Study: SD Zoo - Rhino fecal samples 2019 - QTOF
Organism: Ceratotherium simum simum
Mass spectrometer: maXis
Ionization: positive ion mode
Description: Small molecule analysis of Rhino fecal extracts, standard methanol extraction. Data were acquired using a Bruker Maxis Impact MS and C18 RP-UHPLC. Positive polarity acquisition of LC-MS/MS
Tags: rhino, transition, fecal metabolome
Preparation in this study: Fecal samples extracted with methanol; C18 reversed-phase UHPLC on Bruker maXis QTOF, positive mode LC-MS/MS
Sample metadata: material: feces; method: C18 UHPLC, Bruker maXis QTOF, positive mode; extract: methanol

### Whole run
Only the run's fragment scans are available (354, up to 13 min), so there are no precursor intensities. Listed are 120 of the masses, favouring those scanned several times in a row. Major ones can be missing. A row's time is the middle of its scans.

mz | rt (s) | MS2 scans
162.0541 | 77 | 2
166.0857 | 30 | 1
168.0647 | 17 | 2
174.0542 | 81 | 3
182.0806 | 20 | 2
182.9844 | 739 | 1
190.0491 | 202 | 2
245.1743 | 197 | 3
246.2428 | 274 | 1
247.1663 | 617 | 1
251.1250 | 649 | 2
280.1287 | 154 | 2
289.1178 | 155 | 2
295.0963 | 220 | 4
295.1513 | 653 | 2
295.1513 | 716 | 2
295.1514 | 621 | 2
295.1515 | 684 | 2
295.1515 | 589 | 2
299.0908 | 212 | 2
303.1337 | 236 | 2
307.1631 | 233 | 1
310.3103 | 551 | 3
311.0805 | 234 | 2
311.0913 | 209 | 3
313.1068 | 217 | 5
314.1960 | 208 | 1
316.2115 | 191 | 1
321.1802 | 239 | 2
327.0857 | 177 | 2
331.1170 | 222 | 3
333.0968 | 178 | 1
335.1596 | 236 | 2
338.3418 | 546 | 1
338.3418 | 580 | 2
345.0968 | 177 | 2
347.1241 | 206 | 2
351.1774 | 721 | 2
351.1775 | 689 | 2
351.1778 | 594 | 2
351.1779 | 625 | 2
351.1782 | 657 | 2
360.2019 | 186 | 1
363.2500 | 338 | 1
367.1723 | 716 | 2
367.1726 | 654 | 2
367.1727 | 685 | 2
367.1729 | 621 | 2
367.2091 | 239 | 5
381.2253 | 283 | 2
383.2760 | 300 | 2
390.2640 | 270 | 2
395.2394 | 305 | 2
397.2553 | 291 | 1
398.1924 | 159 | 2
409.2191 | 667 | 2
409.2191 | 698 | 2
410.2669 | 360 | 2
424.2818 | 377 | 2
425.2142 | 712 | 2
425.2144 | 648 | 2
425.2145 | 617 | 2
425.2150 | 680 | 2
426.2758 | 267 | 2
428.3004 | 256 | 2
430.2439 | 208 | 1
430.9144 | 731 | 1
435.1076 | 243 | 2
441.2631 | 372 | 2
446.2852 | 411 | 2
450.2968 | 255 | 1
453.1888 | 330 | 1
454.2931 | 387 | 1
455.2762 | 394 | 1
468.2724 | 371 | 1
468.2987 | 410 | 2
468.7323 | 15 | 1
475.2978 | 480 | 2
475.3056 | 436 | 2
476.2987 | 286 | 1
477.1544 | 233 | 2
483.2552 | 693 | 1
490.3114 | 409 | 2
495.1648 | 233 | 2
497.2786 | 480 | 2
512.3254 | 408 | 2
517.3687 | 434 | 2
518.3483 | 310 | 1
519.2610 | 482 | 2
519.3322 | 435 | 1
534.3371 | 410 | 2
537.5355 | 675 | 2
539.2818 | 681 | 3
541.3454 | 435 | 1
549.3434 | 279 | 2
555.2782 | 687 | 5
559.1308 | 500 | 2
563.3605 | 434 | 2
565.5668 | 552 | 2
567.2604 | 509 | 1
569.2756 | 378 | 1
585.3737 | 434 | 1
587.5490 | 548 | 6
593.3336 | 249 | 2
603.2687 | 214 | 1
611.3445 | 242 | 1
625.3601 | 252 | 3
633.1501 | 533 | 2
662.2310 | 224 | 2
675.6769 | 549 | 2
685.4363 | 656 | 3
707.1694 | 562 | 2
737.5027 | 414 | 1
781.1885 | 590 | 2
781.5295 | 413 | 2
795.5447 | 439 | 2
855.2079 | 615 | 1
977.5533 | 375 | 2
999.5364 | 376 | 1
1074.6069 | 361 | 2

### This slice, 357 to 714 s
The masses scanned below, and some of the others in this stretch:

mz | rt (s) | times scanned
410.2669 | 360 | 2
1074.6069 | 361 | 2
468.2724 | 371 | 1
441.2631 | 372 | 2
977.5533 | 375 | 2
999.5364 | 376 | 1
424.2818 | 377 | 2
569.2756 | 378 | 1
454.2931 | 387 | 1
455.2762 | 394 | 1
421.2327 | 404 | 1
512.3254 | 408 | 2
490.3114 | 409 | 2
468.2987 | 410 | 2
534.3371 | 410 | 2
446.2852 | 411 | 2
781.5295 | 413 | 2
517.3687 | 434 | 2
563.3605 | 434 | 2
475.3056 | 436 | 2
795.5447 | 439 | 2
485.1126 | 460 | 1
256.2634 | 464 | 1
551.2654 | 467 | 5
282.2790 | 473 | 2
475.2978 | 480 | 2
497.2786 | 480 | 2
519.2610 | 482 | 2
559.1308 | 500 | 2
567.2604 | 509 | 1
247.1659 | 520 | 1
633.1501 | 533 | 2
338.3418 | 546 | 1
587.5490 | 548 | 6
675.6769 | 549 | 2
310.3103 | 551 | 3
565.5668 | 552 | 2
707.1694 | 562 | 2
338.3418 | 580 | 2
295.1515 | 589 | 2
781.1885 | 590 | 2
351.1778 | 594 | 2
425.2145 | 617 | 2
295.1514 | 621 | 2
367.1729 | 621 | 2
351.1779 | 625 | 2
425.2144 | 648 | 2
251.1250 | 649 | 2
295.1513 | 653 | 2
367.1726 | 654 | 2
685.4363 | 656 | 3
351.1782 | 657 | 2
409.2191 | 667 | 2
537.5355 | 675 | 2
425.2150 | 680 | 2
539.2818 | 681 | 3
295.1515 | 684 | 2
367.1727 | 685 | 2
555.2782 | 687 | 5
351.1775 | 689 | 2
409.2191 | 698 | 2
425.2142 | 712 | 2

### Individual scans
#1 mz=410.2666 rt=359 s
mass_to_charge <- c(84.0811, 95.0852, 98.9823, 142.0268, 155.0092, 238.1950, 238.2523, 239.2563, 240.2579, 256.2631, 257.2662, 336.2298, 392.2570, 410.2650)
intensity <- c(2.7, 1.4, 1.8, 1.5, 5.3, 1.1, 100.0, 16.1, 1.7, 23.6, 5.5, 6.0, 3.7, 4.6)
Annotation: [M+H]+ of LPE O-14:1, C19H40NO6P.
Peaks: 155.0092 C3H8O5P+; 238.2523 C16H32N+; 256.2631 C16H34NO+; 336.2298 C16H35NO4P+; 410.2650 C19H41NO6P+ (precursor)

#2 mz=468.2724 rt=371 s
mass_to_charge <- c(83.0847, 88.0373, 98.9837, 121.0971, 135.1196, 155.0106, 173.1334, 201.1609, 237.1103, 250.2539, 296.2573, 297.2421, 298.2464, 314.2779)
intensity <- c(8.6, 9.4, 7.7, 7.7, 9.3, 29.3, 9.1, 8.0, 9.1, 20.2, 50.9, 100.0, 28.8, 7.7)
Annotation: A weak lead: LPS O-15:1, C21H42NO8P, [M+H]+. A better scan would help confirm this.
Peaks: 83.0847 C6H11+; 98.9837 H4O4P+; 201.1609 C15H21+; 237.1103 C13H17O4+; 296.2573 C18H34NO2+; 297.2421 C18H33O3+

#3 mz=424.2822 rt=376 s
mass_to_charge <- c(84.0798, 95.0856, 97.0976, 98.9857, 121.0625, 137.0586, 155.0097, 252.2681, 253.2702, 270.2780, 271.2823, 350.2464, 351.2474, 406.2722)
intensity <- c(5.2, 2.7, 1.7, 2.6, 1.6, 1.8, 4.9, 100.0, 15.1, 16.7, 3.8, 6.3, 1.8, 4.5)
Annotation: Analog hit: LPE O-16:1 | [M+H]+ | delta -14.0157 | -CH2. Likely C20H42NO6P, observed as [M+H]+. Reads as one CH2 fewer (demethylated form or lower homolog). The formula is firmer than the structure.
Peaks: 84.0798 C5H10N+; 95.0856 C7H11+; 155.0097 C3H8O5P+; 252.2681 C17H34N+; 270.2780 C17H36NO+; 406.2722 C20H41NO5P+

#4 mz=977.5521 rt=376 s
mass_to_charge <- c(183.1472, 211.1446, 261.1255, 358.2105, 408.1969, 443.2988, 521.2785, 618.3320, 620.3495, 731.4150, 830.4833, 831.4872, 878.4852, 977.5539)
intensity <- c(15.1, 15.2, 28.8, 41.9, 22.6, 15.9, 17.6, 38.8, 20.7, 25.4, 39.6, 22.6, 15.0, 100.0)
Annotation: Tentatively Cyclolinopeptide E, CCC(C)C1NC(=O)C(Cc2ccccc2)NC(=O)C(C(C)CC)NC(=O)C2CCCN2C(=O)C(Cc2ccccc2)NC(=O)C(C(C)C)NC(=O)C(C(C)CC)NC(=O)C(CC[S+](C)[O-])NC1=O or a related isomer (C51H76N8O9S, [M+H]+). Likely class: Carboxylic acids and derivatives.
Peaks: 183.1472 C10H19N2O+; 878.4852 C46H68N7O8S+; 977.5539 C51H77N8O9S+ (precursor)

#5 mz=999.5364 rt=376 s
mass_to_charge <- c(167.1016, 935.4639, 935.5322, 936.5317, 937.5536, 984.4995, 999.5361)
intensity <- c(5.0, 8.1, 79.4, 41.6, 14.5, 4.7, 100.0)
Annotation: Comes out with scan 4, and together they fit one molecule, C51H76N8O9S, as [M+H]+ there and [M+Na]+ here. Tentatively Cyclolinopeptide E, CCC(C)C1NC(=O)C(Cc2ccccc2)NC(=O)C(C(C)CC)NC(=O)C2CCCN2C(=O)C(Cc2ccccc2)NC(=O)C(C(C)C)NC(=O)C(C(C)CC)NC(=O)C(CC[S+](C)[O-])NC1=O or a related isomer (C51H76N8O9S, [M+Na]+). Likely class: Carboxylic acids and derivatives.
Peaks: 937.5536 C50H74N8NaO8+; 999.5361 C51H76N8NaO9S+ (precursor)

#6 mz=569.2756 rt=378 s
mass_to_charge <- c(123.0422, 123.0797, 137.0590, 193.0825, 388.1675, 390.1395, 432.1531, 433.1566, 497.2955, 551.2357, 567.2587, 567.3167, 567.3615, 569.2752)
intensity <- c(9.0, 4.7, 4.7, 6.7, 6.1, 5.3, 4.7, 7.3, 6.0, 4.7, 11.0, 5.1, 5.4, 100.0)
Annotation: Ion formula probably C33H37N4O5+. A better scan would help confirm this.
Candidates for C33H36N4O5 [M+H]+, with the chance of each: C=CC1C2=Cc3[nH]c(c(CCC(=O)O)c3C)C=c3[nH]c(c(C)c3CCC(=O)O)=Cc3[nH]c(c(=CO)c3C)=CC(=C1C)N2 0.18; C=Cc1c2[nH]c(c1C)C=C1NC(Cc3[nH]c(c(CCC(=O)O)c3C)C=c3[nH]c(c(C)c3CCC(=O)O)=C2)C(C)=C1C=O 0.07; CCC1(C)C(=O)c2cc3[nH]c(cc4nc(c5c6[nH]c(cc1n2)c(C)c6C(=O)C5)C(CCC(=O)OC)C4C)c(C)c3CO 0.04; C=Cc1c2[nH]c(c1C)C=c1[nH]c(c(CCC(=O)O)c1C)=Cc1[nH]c(c(C)c1CCC(=O)O)C=c1[nH]c(c(C)c1CO)=C2 0.03; C=CC1=C(C)C2NC1=Cc1[nH]c(c(CCC(=O)O)c1C)C=c1[nH]c(c(C)c1CCC(=O)O)=Cc1[nH]c(c(C=C)c1C)O2 0.03; other 0.65
Peaks: 123.0797 C8H11O+; 137.0590 C8H9O2+; 388.1675 C28H22NO+; 390.1395 C22H20N3O4+; 432.1531 C24H22N3O5+; 569.2752 C33H37N4O5+ (precursor)

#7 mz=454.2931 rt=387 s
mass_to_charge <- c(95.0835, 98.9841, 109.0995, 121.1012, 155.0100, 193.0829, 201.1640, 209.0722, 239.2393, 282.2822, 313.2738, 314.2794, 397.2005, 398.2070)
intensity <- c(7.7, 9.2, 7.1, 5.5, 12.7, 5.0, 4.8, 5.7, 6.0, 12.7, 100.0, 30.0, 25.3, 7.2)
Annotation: LPE 16:0, C21H44NO7P, [M+H]+; lysophosphatidylethanolamine by its class-specific fragments. Branching and the place of the chain on the backbone are not determined.
Peaks: 98.9841 H4O4P+; 109.0995 C8H13+; 121.1012 C9H13+; 155.0100 C3H8O5P+; 201.1640 C15H21+; 313.2738 C19H37O3+

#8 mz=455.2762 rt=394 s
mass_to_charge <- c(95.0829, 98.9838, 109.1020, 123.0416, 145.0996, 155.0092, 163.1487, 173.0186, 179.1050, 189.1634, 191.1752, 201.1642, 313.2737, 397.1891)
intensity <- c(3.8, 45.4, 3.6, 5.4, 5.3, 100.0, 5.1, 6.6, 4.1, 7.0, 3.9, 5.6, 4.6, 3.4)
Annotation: Likely formula C21H43O8P ([M+H]+, ion C21H44O8P+). Likely class: Glycerophospholipids.
Peaks: 98.9838 H4O4P+; 145.0996 C11H13+; 155.0092 C3H8O5P+; 173.0186 C3H10O6P+; 179.1050 C11H15O2+; 189.1634 C14H21+; 313.2737 C19H37O3+

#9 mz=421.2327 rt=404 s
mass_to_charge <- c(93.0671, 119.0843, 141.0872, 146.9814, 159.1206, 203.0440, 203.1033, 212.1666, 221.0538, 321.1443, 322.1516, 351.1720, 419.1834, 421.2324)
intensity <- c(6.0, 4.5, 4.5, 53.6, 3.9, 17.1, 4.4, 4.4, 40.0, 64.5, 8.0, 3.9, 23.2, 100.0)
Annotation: Likely formula C18H39O7P ([M+Na]+, ion C18H39NaO7P+). Likely class: Organic phosphoric acids and derivatives.
Candidates for C18H39O7P [M+Na]+, with the chance of each: Tri(butoxyethyl)phosphate, CCCCOCCOP(=O)(OCCOCCCC)OCCOCCCC 0.17; other 0.83
Peaks: 119.0843 C9H11+; 141.0872 C6H14NaO2+; 146.9814 C2H5NaO4P+; 221.0538 C6H15NaO5P+; 321.1443 C12H27NaO6P+; 421.2324 C18H39NaO7P+ (precursor)

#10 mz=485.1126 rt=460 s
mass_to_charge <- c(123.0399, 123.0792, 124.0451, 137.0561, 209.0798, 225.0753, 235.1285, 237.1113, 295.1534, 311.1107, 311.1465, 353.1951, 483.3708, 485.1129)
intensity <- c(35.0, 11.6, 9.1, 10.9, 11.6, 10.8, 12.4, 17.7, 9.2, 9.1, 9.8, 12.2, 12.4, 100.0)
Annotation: Ion formula probably C23H21F3N2NaO3S+. This ion alone may not settle the call.
Peaks: 123.0792 C8H11O+; 225.0753 C9H15F2O2S+; 485.1129 C23H21F3N2NaO3S+ (precursor)

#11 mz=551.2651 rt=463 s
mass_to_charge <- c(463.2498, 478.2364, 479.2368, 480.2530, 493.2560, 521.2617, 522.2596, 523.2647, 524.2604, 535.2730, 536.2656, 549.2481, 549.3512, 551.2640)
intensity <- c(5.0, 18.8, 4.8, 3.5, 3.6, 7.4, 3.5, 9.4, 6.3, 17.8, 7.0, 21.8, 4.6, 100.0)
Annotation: Ion formula probably C33H35N4O4+.

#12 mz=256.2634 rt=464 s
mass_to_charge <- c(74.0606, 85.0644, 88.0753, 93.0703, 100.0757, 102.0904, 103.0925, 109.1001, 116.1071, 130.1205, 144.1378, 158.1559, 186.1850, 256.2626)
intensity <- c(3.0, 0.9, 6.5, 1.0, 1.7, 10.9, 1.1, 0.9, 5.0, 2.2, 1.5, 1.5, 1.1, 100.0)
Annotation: [M+H]+ of C16H33NO; probably amylamine-C11:0, CCCCCCCCCCC(=O)NCCCCC or a near isomer. Likely class: Fatty Acyls.
Peaks: 74.0606 C3H8NO+; 85.0644 C5H9O+; 88.0753 C4H10NO+; 93.0703 C7H9+; 100.0757 C5H10NO+; 102.0904 C5H12NO+; 109.1001 C8H13+; 116.1071 C6H14NO+; 144.1378 C8H18NO+; 186.1850 C11H24NO+; 256.2626 C16H34NO+ (precursor)

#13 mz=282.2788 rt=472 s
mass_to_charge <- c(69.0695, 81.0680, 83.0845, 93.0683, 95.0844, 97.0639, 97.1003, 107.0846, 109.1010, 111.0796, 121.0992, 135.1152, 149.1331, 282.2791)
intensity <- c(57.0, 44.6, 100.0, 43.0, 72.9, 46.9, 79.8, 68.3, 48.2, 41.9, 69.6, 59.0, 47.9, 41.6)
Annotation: Ion formula C18H36NO+; adduct and structure open. Likely class: Fatty Acyls.
Peaks: 69.0695 C5H9+; 83.0845 C6H11+; 93.0683 C7H9+; 95.0844 C7H11+; 97.0639 C6H9O+; 97.1003 C7H13+; 107.0846 C8H11+; 109.1010 C8H13+; 111.0796 C7H11O+; 121.0992 C9H13+; 135.1152 C10H15+; 282.2791 C18H36NO+ (precursor)

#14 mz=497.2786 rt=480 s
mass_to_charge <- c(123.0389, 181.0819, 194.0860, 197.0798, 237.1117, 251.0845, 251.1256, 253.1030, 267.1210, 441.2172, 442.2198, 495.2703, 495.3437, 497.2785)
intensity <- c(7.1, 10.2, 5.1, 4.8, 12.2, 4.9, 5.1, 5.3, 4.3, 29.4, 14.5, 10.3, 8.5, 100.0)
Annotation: Tentatively Cc1c(C)c(S(=O)(=O)NC(N)=NCCCC(N)C(=O)OC(C)(C)C)c(C)c2c1OC(C)(C)CC2 (C24H40N4O5S, [M+H]+). A better scan would help confirm this.
Candidates for C24H40N4O5S [M+H]+, with the chance of each: Cc1c(C)c(S(=O)(=O)NC(N)=NCCCC(N)C(=O)OC(C)(C)C)c(C)c2c1OC(C)(C)CC2 0.53; other 0.47
Peaks: 123.0389 C2H7N2O4+; 181.0819 C5H13N2O5+; 253.1030 C17H17S+; 441.2172 C20H33N4O5S+; 497.2785 C24H41N4O5S+ (precursor)

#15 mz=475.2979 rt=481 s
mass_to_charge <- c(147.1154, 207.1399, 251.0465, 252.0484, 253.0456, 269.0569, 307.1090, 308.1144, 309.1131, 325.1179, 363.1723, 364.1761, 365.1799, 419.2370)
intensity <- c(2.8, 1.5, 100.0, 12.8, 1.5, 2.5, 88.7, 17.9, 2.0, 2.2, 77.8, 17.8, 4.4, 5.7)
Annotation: Likely formula C28H43O4P ([M+H]+, ion C28H44O4P+). Likely class: Organic phosphoric acids and derivatives.
Peaks: 307.1090 C16H20O4P+; 363.1723 C20H28O4P+

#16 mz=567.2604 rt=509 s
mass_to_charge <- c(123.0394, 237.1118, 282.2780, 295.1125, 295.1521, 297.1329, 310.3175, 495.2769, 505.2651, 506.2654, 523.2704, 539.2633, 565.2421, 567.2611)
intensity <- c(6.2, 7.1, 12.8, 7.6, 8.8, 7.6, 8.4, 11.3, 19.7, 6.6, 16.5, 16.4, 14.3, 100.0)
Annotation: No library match. Formula: undetermined. Mass differences fit CO to 539.2633.

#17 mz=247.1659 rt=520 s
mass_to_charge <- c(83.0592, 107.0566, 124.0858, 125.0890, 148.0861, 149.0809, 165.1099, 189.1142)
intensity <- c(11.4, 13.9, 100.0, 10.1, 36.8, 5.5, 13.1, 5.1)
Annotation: Ion formula probably C12H19N6+.
Peaks: 83.0592 C4H7N2+; 124.0858 C6H10N3+; 148.0861 C8H10N3+; 149.0809 C7H9N4+

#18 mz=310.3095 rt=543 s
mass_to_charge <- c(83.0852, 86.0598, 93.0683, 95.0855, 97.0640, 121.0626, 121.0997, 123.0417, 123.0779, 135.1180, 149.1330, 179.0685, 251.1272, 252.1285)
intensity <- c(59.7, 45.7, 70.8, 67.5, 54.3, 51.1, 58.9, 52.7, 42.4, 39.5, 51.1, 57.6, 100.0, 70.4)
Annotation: Ion formula C20H40NO+; adduct and structure open. A better scan would help confirm this.

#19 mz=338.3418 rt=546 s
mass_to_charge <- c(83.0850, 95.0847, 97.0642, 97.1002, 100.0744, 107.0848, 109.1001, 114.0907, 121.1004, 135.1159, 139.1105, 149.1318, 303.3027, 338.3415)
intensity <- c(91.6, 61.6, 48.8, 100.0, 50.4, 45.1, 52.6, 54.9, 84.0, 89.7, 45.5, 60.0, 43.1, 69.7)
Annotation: Ion formula C22H44NO+; adduct and structure open. Likely class: Fatty Acyls.
Peaks: 83.0850 C6H11+; 95.0847 C7H11+; 97.0642 C6H9O+; 97.1002 C7H13+; 100.0744 C5H10NO+; 107.0848 C8H11+; 109.1001 C8H13+; 114.0907 C6H12NO+; 121.1004 C9H13+; 135.1159 C10H15+; 139.1105 C9H15O+; 149.1318 C11H17+; 303.3027 C22H39+; 338.3415 C22H44NO+ (precursor)

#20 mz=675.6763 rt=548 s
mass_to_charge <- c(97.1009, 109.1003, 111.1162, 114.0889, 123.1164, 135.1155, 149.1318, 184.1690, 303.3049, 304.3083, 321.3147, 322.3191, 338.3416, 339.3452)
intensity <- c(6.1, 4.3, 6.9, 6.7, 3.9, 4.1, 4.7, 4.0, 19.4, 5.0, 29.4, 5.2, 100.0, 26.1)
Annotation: Ion formula C44H87N2O2+; adduct and structure open. Likely class: Fatty Acyls.
Peaks: 97.1009 C7H13+; 109.1003 C8H13+; 111.1162 C8H15+; 135.1155 C10H15+; 149.1318 C11H17+; 184.1690 C11H22NO+; 303.3049 C22H39+; 321.3147 C22H41O+; 338.3416 C22H44NO+

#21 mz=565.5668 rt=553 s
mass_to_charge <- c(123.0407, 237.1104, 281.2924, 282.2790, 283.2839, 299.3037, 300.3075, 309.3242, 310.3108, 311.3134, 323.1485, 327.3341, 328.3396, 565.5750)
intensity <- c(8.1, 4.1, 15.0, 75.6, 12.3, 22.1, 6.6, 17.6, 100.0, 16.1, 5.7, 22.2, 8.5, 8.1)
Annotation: [M+H]+ of C36H72N2O2; probably N-[2-(hexadecanoylamino)ethyl]octadecanamide, CCCCCCCCCCCCCCCCCC(=O)NCCNC(=O)CCCCCCCCCCCCCCC or a near isomer.
Peaks: 281.2924 C18H37N2+; 282.2790 C18H36NO+; 299.3037 C18H39N2O+; 309.3242 C20H41N2+; 310.3108 C20H40NO+; 327.3341 C20H43N2O+

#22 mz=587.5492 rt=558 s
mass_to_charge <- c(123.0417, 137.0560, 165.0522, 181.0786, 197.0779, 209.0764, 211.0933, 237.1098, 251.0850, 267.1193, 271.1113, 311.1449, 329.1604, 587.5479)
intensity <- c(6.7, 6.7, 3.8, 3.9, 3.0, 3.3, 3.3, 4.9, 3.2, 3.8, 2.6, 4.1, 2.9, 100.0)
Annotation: Appears at about the same time as scan 21, and together they fit one molecule, C36H72N2O2, as [M+H]+ there and [M+Na]+ here. So this ion is probably C36H72N2NaO2+.

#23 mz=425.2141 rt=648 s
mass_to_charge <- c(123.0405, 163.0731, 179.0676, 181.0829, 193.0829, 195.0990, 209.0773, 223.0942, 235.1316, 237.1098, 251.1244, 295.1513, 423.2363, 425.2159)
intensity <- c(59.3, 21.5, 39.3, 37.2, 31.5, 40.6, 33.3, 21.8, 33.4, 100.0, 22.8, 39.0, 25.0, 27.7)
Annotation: Likely formula C20H34O8 ([M+Na]+, ion C20H34NaO8+).
Peaks: 123.0405 C5H8NaO2+; 179.0676 C8H12NaO3+; 181.0829 C8H14NaO3+; 193.0829 C9H14NaO3+; 209.0773 C9H14NaO4+; 235.1316 C14H19O3+; 425.2159 C20H34NaO8+ (precursor)

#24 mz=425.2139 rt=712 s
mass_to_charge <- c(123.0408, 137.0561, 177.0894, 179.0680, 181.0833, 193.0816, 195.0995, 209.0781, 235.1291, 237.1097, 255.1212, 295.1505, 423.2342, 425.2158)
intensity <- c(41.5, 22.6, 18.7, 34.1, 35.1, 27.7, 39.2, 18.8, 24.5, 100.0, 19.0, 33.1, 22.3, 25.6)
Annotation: Likely formula C20H34O8 ([M+Na]+, ion C20H34NaO8+).
Peaks: 123.0408 C5H8NaO2+; 137.0561 C6H10NaO2+; 177.0894 C11H13O2+; 181.0833 C8H14NaO3+; 193.0816 C9H14NaO3+; 195.0995 C11H15O3+; 235.1291 C12H20NaO3+; 255.1212 C13H19O5+; 425.2158 C20H34NaO8+ (precursor)

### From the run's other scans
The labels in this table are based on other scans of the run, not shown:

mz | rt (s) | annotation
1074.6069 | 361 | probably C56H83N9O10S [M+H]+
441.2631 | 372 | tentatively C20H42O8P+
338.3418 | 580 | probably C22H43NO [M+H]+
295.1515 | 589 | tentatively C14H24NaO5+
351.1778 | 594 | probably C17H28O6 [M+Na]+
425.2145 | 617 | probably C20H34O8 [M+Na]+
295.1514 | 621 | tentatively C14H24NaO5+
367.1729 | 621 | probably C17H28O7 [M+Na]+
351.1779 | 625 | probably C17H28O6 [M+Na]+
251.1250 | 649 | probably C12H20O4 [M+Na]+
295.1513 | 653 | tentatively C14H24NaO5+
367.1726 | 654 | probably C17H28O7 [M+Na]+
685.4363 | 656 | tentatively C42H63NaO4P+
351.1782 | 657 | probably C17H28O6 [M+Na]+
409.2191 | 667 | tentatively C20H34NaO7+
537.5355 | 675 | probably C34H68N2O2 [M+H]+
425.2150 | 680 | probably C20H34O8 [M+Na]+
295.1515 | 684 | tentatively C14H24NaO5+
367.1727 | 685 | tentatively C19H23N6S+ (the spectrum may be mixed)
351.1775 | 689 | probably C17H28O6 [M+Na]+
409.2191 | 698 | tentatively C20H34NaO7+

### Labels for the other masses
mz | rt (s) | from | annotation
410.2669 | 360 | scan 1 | LPE O-14:1, C19H40NO6P [M+H]+
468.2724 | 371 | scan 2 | tentatively LPS O-15:1, C21H42NO8P [M+H]+
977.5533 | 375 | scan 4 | tentatively Cyclolinopeptide E or an isomer, C51H76N8O9S [M+H]+
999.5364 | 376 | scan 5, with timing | probably [M+Na]+ of the molecule that gives 977.5533 (tentatively Cyclolinopeptide E or an isomer)
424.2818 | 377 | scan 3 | probably C20H42NO6P [M+H]+
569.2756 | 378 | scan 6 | tentatively C33H37N4O5+
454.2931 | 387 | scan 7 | LPE 16:0, C21H44NO7P [M+H]+
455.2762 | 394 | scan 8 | probably C21H43O8P [M+H]+
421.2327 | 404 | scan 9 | probably C18H39O7P [M+Na]+
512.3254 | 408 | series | probably a PEG-type polymer or detergent, one of a series with steps of C2H4O
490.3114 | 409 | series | probably a PEG-type polymer or detergent, one of a series with steps of C2H4O
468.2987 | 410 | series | probably a PEG-type polymer or detergent, one of a series with steps of C2H4O
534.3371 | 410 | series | probably a PEG-type polymer or detergent, one of a series with steps of C2H4O
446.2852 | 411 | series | probably a PEG-type polymer or detergent, one of a series with steps of C2H4O
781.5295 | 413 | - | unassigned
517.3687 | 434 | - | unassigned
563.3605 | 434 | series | probably a PEG-type polymer or detergent, one of a series with steps of C2H4O
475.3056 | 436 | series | probably a PEG-type polymer or detergent, one of a series with steps of C2H4O
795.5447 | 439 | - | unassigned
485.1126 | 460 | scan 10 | tentatively C23H21F3N2NaO3S+
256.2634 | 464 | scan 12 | likely amylamine-C11:0 or an isomer, C16H33NO [M+H]+
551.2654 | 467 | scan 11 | tentatively C33H35N4O4+
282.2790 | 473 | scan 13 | C18H36NO+
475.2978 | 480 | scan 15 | probably C28H43O4P [M+H]+
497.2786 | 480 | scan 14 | tentatively Cc1c(C)c(S(=O)(=O)NC(N)=NCCCC(N)C(=O)OC(C)(C)C)c(C)c2c1OC(C)(C)CC2, C24H40N4O5S [M+H]+
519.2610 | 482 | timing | probably [M+Na]+ of the molecule that gives 497.2786 (C24H40N4O5S)
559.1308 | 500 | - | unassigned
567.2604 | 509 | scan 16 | unassigned
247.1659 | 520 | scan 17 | tentatively C12H19N6+
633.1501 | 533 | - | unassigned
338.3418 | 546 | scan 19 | C22H44NO+
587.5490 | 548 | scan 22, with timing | probably [M+Na]+ of the molecule that gives 565.5668 (likely N-[2-(hexadecanoylamino)ethyl]octadecanamide or an isomer), usually a lab contaminant
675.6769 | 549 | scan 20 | C44H87N2O2+
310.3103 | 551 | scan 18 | probably C20H40NO+
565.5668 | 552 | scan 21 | likely N-[2-(hexadecanoylamino)ethyl]octadecanamide or an isomer, C36H72N2O2 [M+H]+, usually a lab contaminant
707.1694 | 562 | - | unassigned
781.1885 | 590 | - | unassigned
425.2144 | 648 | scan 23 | probably C20H34O8 [M+Na]+
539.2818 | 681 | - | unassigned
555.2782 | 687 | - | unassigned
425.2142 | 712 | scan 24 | probably C20H34O8 [M+Na]+

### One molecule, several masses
- At 375 s, 2 masses probably come from one molecule, tentatively Cyclolinopeptide E or an isomer (C51H76N8O9S): 977.5533 [M+H]+ and 999.5364 [M+Na]+.
- At 480 s, 2 masses probably come from one molecule, tentatively Cc1c(C)c(S(=O)(=O)NC(N)=NCCCC(N)C(=O)OC(C)(C)C)c(C)c2c1OC(C)(C)CC2 (C24H40N4O5S): 497.2786 [M+H]+ and 519.2610 [M+Na]+.
- At 552 s, 2 masses probably come from one molecule, likely N-[2-(hexadecanoylamino)ethyl]octadecanamide or an isomer (C36H72N2O2), usually a lab contaminant: 565.5668 [M+H]+ and 587.5490 [M+Na]+.